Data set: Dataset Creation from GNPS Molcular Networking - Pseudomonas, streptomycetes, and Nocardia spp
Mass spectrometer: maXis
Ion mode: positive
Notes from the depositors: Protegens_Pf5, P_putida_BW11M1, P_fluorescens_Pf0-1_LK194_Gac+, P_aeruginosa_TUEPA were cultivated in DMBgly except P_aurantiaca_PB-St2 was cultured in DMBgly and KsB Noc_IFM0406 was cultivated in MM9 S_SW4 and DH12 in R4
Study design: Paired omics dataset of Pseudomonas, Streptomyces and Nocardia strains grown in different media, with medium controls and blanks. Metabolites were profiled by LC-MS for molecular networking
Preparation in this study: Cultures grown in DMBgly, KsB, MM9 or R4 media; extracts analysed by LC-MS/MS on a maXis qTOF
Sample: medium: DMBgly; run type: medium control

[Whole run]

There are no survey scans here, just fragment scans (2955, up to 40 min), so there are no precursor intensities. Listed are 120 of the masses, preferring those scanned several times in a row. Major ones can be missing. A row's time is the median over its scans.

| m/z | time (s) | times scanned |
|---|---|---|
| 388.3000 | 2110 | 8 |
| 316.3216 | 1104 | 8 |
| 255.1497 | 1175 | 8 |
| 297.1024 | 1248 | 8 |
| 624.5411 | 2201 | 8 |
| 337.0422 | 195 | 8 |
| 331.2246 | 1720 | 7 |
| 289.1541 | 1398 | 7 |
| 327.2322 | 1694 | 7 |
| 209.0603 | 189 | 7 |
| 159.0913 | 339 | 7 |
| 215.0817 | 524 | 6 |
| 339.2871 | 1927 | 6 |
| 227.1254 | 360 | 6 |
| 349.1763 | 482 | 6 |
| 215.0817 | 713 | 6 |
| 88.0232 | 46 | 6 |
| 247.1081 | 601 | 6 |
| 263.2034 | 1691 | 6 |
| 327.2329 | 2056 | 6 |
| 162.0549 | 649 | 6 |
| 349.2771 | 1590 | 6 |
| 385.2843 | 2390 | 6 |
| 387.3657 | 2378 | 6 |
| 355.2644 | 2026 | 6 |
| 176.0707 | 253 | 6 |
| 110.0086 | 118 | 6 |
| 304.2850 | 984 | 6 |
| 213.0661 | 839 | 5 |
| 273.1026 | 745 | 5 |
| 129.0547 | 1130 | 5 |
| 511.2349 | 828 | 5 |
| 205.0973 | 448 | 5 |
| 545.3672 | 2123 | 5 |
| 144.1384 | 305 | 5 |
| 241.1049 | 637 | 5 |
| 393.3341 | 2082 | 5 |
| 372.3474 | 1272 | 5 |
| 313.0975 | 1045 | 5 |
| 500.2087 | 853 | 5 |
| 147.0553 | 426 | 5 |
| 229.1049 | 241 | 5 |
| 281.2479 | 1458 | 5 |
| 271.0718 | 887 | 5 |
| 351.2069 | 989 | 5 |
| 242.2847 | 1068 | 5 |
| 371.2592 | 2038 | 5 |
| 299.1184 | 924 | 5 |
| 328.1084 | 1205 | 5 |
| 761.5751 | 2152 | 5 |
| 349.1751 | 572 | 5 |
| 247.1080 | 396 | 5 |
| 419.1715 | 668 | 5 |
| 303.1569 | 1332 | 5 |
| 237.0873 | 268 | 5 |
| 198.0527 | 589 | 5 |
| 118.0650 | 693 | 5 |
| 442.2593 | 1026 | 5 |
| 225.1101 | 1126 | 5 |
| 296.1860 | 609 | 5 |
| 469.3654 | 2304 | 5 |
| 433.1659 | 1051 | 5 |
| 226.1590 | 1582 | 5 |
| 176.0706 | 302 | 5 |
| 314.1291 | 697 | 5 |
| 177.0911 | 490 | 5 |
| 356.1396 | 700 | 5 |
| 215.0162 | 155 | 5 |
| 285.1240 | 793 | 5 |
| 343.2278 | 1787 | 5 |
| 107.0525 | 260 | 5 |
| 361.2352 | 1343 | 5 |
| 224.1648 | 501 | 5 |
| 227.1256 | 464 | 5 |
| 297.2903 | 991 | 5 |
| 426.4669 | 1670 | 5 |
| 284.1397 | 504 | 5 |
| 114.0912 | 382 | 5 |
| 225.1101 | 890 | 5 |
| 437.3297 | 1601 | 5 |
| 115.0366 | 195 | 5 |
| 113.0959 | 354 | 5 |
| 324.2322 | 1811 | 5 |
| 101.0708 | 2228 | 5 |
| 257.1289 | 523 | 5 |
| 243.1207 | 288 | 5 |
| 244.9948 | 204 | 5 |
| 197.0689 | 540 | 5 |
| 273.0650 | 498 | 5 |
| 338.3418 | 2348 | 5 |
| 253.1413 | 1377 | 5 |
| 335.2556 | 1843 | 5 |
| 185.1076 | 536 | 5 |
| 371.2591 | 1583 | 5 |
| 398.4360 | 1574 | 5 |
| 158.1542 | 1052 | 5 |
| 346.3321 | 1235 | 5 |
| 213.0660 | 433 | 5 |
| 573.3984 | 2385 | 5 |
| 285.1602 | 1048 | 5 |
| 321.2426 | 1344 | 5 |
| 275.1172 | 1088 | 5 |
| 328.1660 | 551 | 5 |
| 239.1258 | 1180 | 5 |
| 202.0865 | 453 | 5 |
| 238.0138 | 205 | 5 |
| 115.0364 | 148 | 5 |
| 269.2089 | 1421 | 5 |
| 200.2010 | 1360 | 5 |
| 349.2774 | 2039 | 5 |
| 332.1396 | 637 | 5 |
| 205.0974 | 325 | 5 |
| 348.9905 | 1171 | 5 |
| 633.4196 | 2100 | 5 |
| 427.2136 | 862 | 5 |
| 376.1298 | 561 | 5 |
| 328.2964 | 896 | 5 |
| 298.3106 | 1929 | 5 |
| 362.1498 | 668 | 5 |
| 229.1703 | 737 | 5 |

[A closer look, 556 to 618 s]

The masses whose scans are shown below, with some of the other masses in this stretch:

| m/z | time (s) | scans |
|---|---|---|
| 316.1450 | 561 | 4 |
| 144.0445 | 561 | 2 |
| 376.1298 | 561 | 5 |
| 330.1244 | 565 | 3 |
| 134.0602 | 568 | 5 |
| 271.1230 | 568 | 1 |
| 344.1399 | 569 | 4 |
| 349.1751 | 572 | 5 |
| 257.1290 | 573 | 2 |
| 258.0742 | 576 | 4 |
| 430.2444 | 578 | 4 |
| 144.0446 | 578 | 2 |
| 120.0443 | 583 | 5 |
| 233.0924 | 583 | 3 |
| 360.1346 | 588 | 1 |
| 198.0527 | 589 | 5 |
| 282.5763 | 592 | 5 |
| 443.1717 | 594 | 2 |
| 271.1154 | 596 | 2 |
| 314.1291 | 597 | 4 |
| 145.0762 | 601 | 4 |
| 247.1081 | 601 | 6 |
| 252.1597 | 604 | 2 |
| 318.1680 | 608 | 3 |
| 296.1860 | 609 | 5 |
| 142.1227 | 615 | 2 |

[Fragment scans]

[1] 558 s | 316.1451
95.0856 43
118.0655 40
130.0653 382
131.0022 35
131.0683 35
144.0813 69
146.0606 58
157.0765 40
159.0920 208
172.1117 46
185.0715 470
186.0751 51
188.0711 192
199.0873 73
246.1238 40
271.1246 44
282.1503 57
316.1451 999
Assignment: Likely formula C20H17N3O ([M+H]+, ion C20H18N3O+). Confidence 0.77.
Peak formulas, by exact mass: 95.0856 C7H11+ | 118.0655 C8H8N+ | 130.0653 C9H8N+ | 144.0813 C10H10N+ | 146.0606 C9H8NO+ | 157.0765 C10H9N2+ | 159.0920 C10H11N2+ | 172.1117 C12H14N+ | 185.0715 C11H9N2O+ | 199.0873 C12H11N2O+ | 271.1246 C19H15N2+ (CH3NO lost) | 316.1451 precursor

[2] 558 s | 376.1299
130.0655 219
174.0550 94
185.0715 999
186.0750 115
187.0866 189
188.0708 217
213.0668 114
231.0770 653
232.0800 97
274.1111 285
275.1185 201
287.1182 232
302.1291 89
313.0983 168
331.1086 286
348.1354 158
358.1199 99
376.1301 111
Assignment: Likely formula C21H17N3O4 ([M+H]+, ion C21H18N3O4+). Confidence 0.93.
Peak formulas, by exact mass: 130.0655 C9H8N+ | 174.0550 C10H8NO2+ | 185.0715 C11H9N2O+ | 187.0866 C11H11N2O+ | 188.0708 C11H10NO2+ | 213.0668 C12H9N2O2+ | 231.0770 C12H11N2O3+ | 274.1111 C18H14N2O+• | 275.1185 C18H15N2O+ | 287.1182 C19H15N2O+ (C2H3NO3 lost) | 302.1291 C19H16N3O+ (C2H2O3 lost) | 313.0983 C20H13N2O2+ (CH5NO2 lost) | 331.1086 C20H15N2O3+ (CH3NO lost) | 348.1354 C20H18N3O3+ (CO lost) | 358.1199 C21H16N3O3+ (H2O lost) | 376.1301 precursor

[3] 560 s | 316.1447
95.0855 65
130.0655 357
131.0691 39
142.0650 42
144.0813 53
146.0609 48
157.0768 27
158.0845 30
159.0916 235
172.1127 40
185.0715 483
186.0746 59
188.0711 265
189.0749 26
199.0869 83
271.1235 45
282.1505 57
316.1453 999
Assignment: Likely formula C20H17N3O ([M+H]+, ion C20H18N3O+). Confidence 0.78.
Peak formulas, by exact mass: 95.0855 C7H11+ | 130.0655 C9H8N+ | 142.0650 C10H8N+ | 144.0813 C10H10N+ | 146.0609 C9H8NO+ | 157.0768 C10H9N2+ | 159.0916 C10H11N2+ | 172.1127 C12H14N+ | 185.0715 C11H9N2O+ | 199.0869 C12H11N2O+ | 271.1235 C19H15N2+ (CH3NO lost) | 316.1453 precursor

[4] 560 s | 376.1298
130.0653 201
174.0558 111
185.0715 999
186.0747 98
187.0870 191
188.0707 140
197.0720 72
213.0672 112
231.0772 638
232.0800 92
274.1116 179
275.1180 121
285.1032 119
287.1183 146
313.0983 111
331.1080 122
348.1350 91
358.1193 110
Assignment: Likely formula C21H17N3O4 ([M+H]+, ion C21H18N3O4+). Confidence 0.95.
Peak formulas, by exact mass: 130.0653 C9H8N+ | 174.0558 C10H8NO2+ | 185.0715 C11H9N2O+ | 187.0870 C11H11N2O+ | 188.0707 C11H10NO2+ | 197.0720 C12H9N2O+ | 213.0672 C12H9N2O2+ | 231.0772 C12H11N2O3+ | 274.1116 C18H14N2O+• | 275.1180 C18H15N2O+ | 285.1032 C19H13N2O+ (C2H5NO3 lost) | 287.1183 C19H15N2O+ (C2H3NO3 lost) | 313.0983 C20H13N2O2+ (CH5NO2 lost) | 331.1080 C20H15N2O3+ (CH3NO lost) | 348.1350 C20H18N3O3+ (CO lost) | 358.1193 C21H16N3O3+ (H2O lost)

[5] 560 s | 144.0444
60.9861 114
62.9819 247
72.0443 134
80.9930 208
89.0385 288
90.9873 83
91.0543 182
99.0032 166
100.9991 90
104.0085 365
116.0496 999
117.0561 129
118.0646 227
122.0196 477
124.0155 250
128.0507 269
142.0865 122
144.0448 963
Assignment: The ion is C9H6NO+.

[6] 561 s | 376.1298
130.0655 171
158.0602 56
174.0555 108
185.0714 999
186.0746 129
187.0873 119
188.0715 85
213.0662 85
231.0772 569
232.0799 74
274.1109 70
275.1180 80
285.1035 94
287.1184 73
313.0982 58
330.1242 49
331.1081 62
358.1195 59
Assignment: Likely formula C21H17N3O4 ([M+H]+, ion C21H18N3O4+). Confidence 0.95.
Peak formulas, by exact mass: 130.0655 C9H8N+ | 158.0602 C10H8NO+ | 174.0555 C10H8NO2+ | 185.0714 C11H9N2O+ | 187.0873 C11H11N2O+ | 188.0715 C11H10NO2+ | 213.0662 C12H9N2O2+ | 231.0772 C12H11N2O3+ | 275.1180 C18H15N2O+ | 285.1035 C19H13N2O+ (C2H5NO3 lost) | 287.1184 C19H15N2O+ (C2H3NO3 lost) | 313.0982 C20H13N2O2+ (CH5NO2 lost) | 330.1242 C20H16N3O2+ (CH2O2 lost) | 331.1081 C20H15N2O3+ (CH3NO lost) | 358.1195 C21H16N3O3+ (H2O lost)

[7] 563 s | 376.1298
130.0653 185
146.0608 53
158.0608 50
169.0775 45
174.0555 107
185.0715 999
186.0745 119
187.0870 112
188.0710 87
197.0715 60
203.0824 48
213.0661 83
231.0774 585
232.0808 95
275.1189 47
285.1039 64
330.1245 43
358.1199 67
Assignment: Likely formula C21H17N3O4 ([M+H]+, ion C21H18N3O4+). Confidence 0.96.
Peak formulas, by exact mass: 130.0653 C9H8N+ | 146.0608 C9H8NO+ | 158.0608 C10H8NO+ | 174.0555 C10H8NO2+ | 185.0715 C11H9N2O+ | 187.0870 C11H11N2O+ | 188.0710 C11H10NO2+ | 197.0715 C12H9N2O+ | 203.0824 C11H11N2O2+ | 213.0661 C12H9N2O2+ | 231.0774 C12H11N2O3+ | 275.1189 C18H15N2O+ | 285.1039 C19H13N2O+ (C2H5NO3 lost) | 330.1245 C20H16N3O2+ (CH2O2 lost) | 358.1199 C21H16N3O3+ (H2O lost)

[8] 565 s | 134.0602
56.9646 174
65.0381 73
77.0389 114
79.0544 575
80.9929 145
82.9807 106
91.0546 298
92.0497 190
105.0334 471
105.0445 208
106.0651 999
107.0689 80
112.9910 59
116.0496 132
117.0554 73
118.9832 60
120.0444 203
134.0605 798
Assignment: Likely formula C8H7NO ([M+H]+, ion C8H8NO+). Confidence 0.90.
Structure candidates for C8H7NO [M+H]+, most likely first: 0.26 2-Oxindole, O=C1Cc2ccccc2N1 | 0.08 indolin-3-one, O=C1CNc2ccccc21 | 0.66 something else
Peak formulas, by exact mass: 65.0381 C5H5+ (C3H3NO lost) | 77.0389 C6H5+ (C2H3NO lost) | 79.0544 C6H7+ (C2HNO lost) | 91.0546 C7H7+ (HNCO lost) | 92.0497 C6H6N+ (C2H2O lost) | 105.0334 C7H5O+ (CH3N lost) | 106.0651 C7H8N+ (CO lost) | 116.0496 C8H6N+ (H2O lost) | 120.0444 C7H6NO+ (CH2 lost) | 134.0605 precursor

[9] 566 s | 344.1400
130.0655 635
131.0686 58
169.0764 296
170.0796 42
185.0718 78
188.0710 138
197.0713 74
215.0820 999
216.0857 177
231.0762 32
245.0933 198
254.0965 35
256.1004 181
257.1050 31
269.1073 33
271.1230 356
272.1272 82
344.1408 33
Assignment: Likely formula C21H17N3O2 ([M+H]+, ion C21H18N3O2+). Confidence 0.92.
Peak formulas, by exact mass: 130.0655 C9H8N+ | 169.0764 C11H9N2+ | 185.0718 C11H9N2O+ | 188.0710 C11H10NO2+ | 197.0713 C12H9N2O+ | 215.0820 C12H11N2O2+ | 256.1004 C18H12N2+• | 271.1230 C19H15N2+ (C2H3NO2 lost) | 344.1408 precursor

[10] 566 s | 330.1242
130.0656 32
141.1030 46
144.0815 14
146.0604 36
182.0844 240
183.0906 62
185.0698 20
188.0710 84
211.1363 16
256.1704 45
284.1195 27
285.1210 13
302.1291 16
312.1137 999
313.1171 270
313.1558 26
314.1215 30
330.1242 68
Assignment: Likely formula C20H15N3O2 ([M+H]+, ion C20H16N3O2+). Confidence 0.88.
Structure candidates for C20H15N3O2 [M+H]+, most likely first: 0.05 OC1=Nc2ccccc2C1(O)Cc1nccc2c1[nH]c1ccccc12 (in silico) | 0.05 Oc1[nH]c(-c2c[nH]c3ccccc23)cc1C1=c2ccccc2=NC1O | 0.90 something else
Peak formulas, by exact mass: 182.0844 C12H10N2+• | 188.0710 C11H10NO2+ | 312.1137 C20H14N3O+ (H2O lost) | 330.1242 precursor

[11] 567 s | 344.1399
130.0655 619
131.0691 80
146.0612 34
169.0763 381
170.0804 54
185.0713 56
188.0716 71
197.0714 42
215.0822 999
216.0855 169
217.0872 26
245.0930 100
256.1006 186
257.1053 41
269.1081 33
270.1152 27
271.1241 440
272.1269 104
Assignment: Likely formula C21H17N3O2 ([M+H]+, ion C21H18N3O2+). Confidence 0.93. Class: Harmala alkaloids.
Peak formulas, by exact mass: 130.0655 C9H8N+ | 169.0763 C11H9N2+ | 185.0713 C11H9N2O+ | 188.0716 C11H10NO2+ | 197.0714 C12H9N2O+ | 215.0822 C12H11N2O2+ | 256.1006 C18H12N2+• | 271.1241 C19H15N2+ (C2H3NO2 lost)

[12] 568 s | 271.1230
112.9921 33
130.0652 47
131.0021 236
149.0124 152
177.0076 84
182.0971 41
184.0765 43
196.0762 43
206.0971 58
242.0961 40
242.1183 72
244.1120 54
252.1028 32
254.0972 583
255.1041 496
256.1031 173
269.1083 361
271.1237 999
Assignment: Best ion formula, uncertain: C19H15N2+. Confidence 0.83.
Structure candidates for C19H14N2 [M+H]+, most likely first: 0.15 2-[(E)-2-(1H-indol-3-yl)ethenyl]quinoline, C(=Cc1c[nH]c2ccccc12)c1ccc2ccccc2n1 | 0.85 something else
Peak formulas, by exact mass: 130.0652 C9H8N+ | 182.0971 C13H12N+ (C6H3N lost) | 206.0971 C15H12N+ (C4H3N lost) | 242.0961 C18H12N+ (CH3N lost) | 244.1120 C18H14N+ (HCN lost) | 254.0972 C19H12N+ (NH3 lost) | 255.1041 C19H13N+• | 271.1237 precursor

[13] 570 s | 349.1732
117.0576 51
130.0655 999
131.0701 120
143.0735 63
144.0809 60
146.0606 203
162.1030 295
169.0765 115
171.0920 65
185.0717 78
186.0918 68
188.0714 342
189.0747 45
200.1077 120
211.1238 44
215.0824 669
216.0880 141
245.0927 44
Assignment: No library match. No confident formula. Small ions: 171.0920 C11H11N2+, 144.0809 C10H10N+, 130.0655 C9H8N+. Commonly read as 130.0655 (indole methylene), though other structures fit.

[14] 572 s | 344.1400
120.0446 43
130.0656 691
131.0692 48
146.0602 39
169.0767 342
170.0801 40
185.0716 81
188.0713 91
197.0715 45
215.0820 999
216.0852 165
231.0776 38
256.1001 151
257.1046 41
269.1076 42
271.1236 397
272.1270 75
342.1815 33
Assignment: Likely formula C21H17N3O2 ([M+H]+, ion C21H18N3O2+). Confidence 0.93. Class: Harmala alkaloids.
Peak formulas, by exact mass: 120.0446 C7H6NO+ | 130.0656 C9H8N+ | 169.0767 C11H9N2+ | 185.0716 C11H9N2O+ | 188.0713 C11H10NO2+ | 197.0715 C12H9N2O+ | 215.0820 C12H11N2O2+ | 256.1001 C18H12N2+• | 269.1076 C19H13N2+ (C2H5NO2 lost) | 271.1236 C19H15N2+ (C2H3NO2 lost)

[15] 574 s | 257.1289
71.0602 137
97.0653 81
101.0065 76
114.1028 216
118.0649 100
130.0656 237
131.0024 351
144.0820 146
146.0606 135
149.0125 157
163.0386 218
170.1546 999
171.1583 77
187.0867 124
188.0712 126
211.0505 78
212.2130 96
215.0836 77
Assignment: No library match. No confident formula. Small ions: 130.0656 C9H8N+, 118.0649 C8H8N+, 114.1028 C5H12N3+, 97.0653 C6H9O+, 71.0602 C3H7N2+. Commonly read as 130.0656 (indole methylene), though other structures fit.

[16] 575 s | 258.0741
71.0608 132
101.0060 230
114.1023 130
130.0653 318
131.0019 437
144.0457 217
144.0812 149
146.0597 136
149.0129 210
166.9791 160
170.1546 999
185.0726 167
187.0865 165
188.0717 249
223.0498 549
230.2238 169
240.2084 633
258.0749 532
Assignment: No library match. No confident formula. Small ions: 144.0812 C10H10N+, 130.0653 C9H8N+, 114.1023 C5H12N3+, 71.0608 C3H7N2+. Commonly read as 130.0653 (indole methylene), though other structures fit.

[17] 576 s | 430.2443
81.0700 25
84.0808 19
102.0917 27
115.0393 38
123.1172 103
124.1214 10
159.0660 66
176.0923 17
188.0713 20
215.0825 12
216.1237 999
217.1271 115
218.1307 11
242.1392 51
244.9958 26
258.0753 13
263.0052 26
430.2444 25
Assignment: [M+H]+ of C21H35NO8, probably COC(=O)CCC(=O)OCCN1C(C)(C)CC(OC(=O)CCC(=O)OC)CC1(C)C. Confidence 0.77. Class: Carboxylic acids and derivatives.
Structure candidates for C21H35NO8 [M+H]+, most likely first: 0.77 COC(=O)CCC(=O)OCCN1C(C)(C)CC(OC(=O)CCC(=O)OC)CC1(C)C | 0.23 something else
Peak formulas, by exact mass: 123.1172 C9H15+ | 159.0660 C7H11O4+ (piece *CCOC(=O)CCC(=O)OC) | 216.1237 C10H18NO4+ | 242.1392 C12H20NO4+ | 430.2444 precursor

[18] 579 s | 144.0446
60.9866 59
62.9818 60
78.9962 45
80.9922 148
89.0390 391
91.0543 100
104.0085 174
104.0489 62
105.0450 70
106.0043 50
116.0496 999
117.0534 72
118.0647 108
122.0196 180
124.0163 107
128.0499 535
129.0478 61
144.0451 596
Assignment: The ion is C9H6NO+. Confidence 1.00.
Structure candidates for C9H7NO2 [M+H-H2O]+, most likely first: 0.13 Indole-3-carboxylic acid, O=C(O)c1c[nH]c2ccccc12 | 0.87 something else
Peak formulas, by exact mass: 89.0390 C7H5+ (C2HNO lost) | 116.0496 C8H6N+ (CO lost) | 144.0451 precursor

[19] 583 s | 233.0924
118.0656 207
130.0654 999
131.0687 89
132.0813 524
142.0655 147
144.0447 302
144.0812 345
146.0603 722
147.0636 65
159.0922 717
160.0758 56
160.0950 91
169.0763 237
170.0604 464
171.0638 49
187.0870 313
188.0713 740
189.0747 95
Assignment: Tentatively O=CNC(Cc1c[nH]c2ccccc12)C(=O)O (C12H12N2O3, [M+H]+). Confidence 0.53. Class: Carboxylic acids and derivatives.
Structure candidates for C12H12N2O3 [M+H]+, most likely first: 0.53 O=CNC(Cc1c[nH]c2ccccc12)C(=O)O | 0.47 something else
Peak formulas, by exact mass: 118.0656 C8H8N+ | 130.0654 C9H8N+ | 132.0813 C9H10N+ | 142.0655 C10H8N+ (C2H5NO3 lost) | 144.0447 C9H6NO+ (C3H7NO2 lost) | 144.0812 C10H10N+ (C2H3NO3 lost) | 146.0603 C9H8NO+ (C3H5NO2 lost) | 159.0922 C10H11N2+ (C2H2O3 lost) | 160.0758 C10H10NO+ (C2H3NO2 lost) | 169.0763 C11H9N2+ (CH2O2 + H2O lost) | 170.0604 C11H8NO+ (CH5NO2 lost) | 187.0870 C11H11N2O+ (CH2O2 lost) | 188.0713 C11H10NO2+ (CH3NO lost)

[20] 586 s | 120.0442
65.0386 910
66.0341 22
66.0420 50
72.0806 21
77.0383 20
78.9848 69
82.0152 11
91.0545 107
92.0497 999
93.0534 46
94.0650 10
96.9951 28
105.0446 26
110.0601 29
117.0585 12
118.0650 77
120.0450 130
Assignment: [M+H-H2O]+ of C7H7NO2; probably 2-Aminobenzoic acid, Nc1ccccc1C(=O)O or a near isomer. Confidence 0.74.
Structure candidates for C7H7NO2 [M+H-H2O]+, most likely first: 0.47 2-Aminobenzoic acid, Nc1ccccc1C(=O)O | 0.53 something else
Peak formulas, by exact mass: 65.0386 C5H5+ (C2HNO lost) | 92.0497 C6H6N+ (CO lost) | 120.0450 precursor

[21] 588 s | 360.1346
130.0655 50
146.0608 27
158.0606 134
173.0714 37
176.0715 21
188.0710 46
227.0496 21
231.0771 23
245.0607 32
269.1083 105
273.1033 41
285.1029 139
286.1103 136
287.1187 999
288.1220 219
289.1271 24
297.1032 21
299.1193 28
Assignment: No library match. Ranked ion formulas (unconfirmed): C21H18N3O3+, score 0.77. Top candidate: [M+H]+ of C21H17N3O3. If C21H18N3O3+: fragment formulas: 287.1187 C19H15N2O+, 285.1029 C19H13N2O+, 273.1033 C18H13N2O+, 269.1083 C19H13N2+, 188.0710 C11H10NO2+, 158.0606 C10H8NO+, 130.0655 C9H8N+. Mass differences fit C2H5NO2 to 285.1029.

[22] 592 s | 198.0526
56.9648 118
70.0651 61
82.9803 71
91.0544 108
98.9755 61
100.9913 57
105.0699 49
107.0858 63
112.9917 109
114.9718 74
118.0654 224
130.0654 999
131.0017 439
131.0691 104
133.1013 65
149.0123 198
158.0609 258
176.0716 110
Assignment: Likely formula C10H9NO2 ([M+Na]+, ion C10H9NNaO2+). A better scan would help confirm this. Confidence 0.90.
Peak formulas, by exact mass: 91.0544 C7H7+ | 105.0699 C8H9+ (C2NNaO2 lost) | 118.0654 C8H8N+ (C2HNaO2 lost) | 130.0654 C9H8N+ (CHNaO2 lost) | 158.0609 C10H8NO+ (HNaO lost)

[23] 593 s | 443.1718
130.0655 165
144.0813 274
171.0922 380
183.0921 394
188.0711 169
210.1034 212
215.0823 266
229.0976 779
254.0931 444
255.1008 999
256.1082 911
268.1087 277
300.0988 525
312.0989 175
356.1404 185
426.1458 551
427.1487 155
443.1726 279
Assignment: Likely formula C25H22N4O4 ([M+H]+, ion C25H23N4O4+). Confidence 0.99. Class: Harmala alkaloids.
Peak formulas, by exact mass: 130.0655 C9H8N+ | 144.0813 C10H10N+ | 171.0922 C11H11N2+ | 183.0921 C12H11N2+ | 188.0711 C11H10NO2+ | 210.1034 C13H12N3+ | 215.0823 C12H11N2O2+ | 229.0976 C13H13N2O2+ | 254.0931 C14H12N3O2+ | 255.1008 C14H13N3O2+• | 256.1082 C14H14N3O2+ | 268.1087 C15H14N3O2+ | 300.0988 C15H14N3O4+ | 312.0989 C16H14N3O4+ | 356.1404 C22H18N3O2+ (C3H5NO2 lost) | 426.1458 C25H20N3O4+ (NH3 lost) | 443.1726 precursor

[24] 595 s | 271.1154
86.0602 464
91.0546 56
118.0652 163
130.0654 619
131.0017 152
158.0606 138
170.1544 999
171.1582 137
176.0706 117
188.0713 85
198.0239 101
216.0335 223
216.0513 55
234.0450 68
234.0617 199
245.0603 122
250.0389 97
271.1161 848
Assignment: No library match. No confident formula. Small ions: 130.0654 C9H8N+, 118.0652 C8H8N+, 91.0546 C7H7+, 86.0602 C4H8NO+. Commonly read as 130.0654 (indole methylene), though other structures fit.

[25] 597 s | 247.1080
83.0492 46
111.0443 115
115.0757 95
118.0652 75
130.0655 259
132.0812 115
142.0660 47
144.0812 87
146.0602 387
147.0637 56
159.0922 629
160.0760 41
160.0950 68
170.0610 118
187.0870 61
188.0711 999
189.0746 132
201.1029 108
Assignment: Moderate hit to N-Acetyltryptophan, CC(=O)NC(Cc1c[nH]c2ccccc12)C(=O)O; C13H14N2O3 as [M+H]+. The formula is firmer than the structure. Compound class: Organic acids and derivatives > Carboxylic acids and derivatives.
Peak formulas, by exact mass: 118.0652 C8H8N+ | 130.0655 C9H8N+ | 132.0812 C9H10N+ | 142.0660 C10H8N+ | 144.0812 C10H10N+ | 146.0602 C9H8NO+ | 159.0922 C10H11N2+ (C3H4O3 lost) | 160.0760 C10H10NO+ (C3H5NO2 lost) | 170.0610 C11H8NO+ (C2H7NO2 lost) | 187.0870 C11H11N2O+ (C2H4O2 lost) | 188.0711 C11H10NO2+ (C2H5NO lost) | 201.1029 C12H13N2O+ (CH2O2 lost)

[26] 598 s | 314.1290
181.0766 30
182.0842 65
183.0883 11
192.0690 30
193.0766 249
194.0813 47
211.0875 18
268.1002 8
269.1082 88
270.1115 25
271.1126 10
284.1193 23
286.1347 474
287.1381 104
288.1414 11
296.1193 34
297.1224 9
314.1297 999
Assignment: Likely formula C20H15N3O ([M+H]+, ion C20H16N3O+). Confidence 0.84.
Structure candidates for C20H15N3O [M+H]+, most likely first: 0.15 O=CNc1ccccc1C1=Nc2ccccc2Nc2ccccc21 (in silico) | 0.85 something else
Peak formulas, by exact mass: 181.0766 C12H9N2+ | 182.0842 C12H10N2+• | 193.0766 C13H9N2+ | 269.1082 C19H13N2+ (CH3NO lost) | 284.1193 C19H14N3+ (CH2O lost) | 286.1347 C19H16N3+ (CO lost) | 296.1193 C20H14N3+ (H2O lost) | 314.1297 precursor

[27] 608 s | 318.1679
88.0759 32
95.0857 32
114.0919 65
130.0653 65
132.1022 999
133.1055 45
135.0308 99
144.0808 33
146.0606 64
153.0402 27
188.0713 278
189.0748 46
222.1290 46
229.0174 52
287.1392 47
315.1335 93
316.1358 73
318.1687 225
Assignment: Likely formula C16H25NO4 ([M+Na]+, ion C16H25NNaO4+). Confidence 0.84. Class: Benzene and substituted derivatives. Another ion of the same compound would help confirm this.
Peak formulas, by exact mass: 114.0919 C6H12NO+ | 130.0653 C9H8N+ | 132.1022 C6H14NO2+ | 146.0606 C9H8NO+ | 222.1290 C16H16N+ | 318.1687 precursor

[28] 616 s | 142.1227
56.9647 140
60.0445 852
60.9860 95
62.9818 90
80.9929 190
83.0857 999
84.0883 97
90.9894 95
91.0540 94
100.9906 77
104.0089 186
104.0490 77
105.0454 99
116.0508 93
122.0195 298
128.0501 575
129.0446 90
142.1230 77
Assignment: Likely formula C8H15NO ([M+H]+, ion C8H16NO+). Confidence 0.73.
Structure candidates for C8H15NO [M+H]+, most likely first: 0.14 N-Cyclohexylacetamide, CC(=O)NC1CCCCC1 | 0.86 something else
Peak formulas, by exact mass: 60.0445 C2H6NO+ (C6H10 lost) | 83.0857 C6H11+ (C2H5NO lost) | 142.1230 precursor

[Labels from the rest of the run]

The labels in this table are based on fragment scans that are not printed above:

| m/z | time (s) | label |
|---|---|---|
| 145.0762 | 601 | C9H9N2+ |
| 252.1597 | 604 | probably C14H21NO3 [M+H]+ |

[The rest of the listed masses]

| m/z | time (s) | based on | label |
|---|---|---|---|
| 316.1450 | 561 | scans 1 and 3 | probably C20H17N3O [M+H]+ |
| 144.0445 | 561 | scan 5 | probably C9H6NO+ |
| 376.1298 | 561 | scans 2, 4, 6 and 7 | probably C21H17N3O4 [M+H]+ |
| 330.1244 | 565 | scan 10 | probably C20H15N3O2 [M+H]+ |
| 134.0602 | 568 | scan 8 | probably C8H7NO [M+H]+ |
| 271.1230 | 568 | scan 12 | tentatively C19H15N2+ |
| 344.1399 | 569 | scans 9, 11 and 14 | probably C21H17N3O2 [M+H]+ |
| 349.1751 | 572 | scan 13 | unknown |
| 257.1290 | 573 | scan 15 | unknown |
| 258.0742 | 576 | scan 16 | unknown |
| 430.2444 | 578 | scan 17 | likely COC(=O)CCC(=O)OCCN1C(C)(C)CC(OC(=O)CCC(=O)OC)CC1(C)C, C21H35NO8 [M+H]+, usually a lab contaminant |
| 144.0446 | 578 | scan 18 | C9H6NO+ |
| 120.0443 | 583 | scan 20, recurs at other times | likely 2-Aminobenzoic acid or an isomer, C7H7NO2 [M+H-H2O]+ (perhaps background, or a peak's tail) |
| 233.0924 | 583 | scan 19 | tentatively O=CNC(Cc1c[nH]c2ccccc12)C(=O)O, C12H12N2O3 [M+H]+ |
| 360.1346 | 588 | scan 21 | unknown |
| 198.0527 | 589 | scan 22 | probably C10H9NO2 [M+Na]+ |
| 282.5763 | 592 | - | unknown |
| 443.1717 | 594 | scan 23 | probably C25H22N4O4 [M+H]+ |
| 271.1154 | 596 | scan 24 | unknown |
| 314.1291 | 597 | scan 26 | probably C20H15N3O [M+H]+ |
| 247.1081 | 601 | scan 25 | tentatively N-Acetyltryptophan or an isomer, C13H14N2O3 [M+H]+ |
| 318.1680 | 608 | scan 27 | probably C16H25NO4 [M+Na]+ |
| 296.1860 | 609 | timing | probably [M+H]+ of the molecule that gives 318.1680 (C16H25NO4) |
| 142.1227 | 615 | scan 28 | probably C8H15NO [M+H]+ |

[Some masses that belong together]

- At 608 s, 2 masses probably come from one molecule, C16H25NO4: 318.1680 [M+Na]+ and 296.1860 [M+H]+.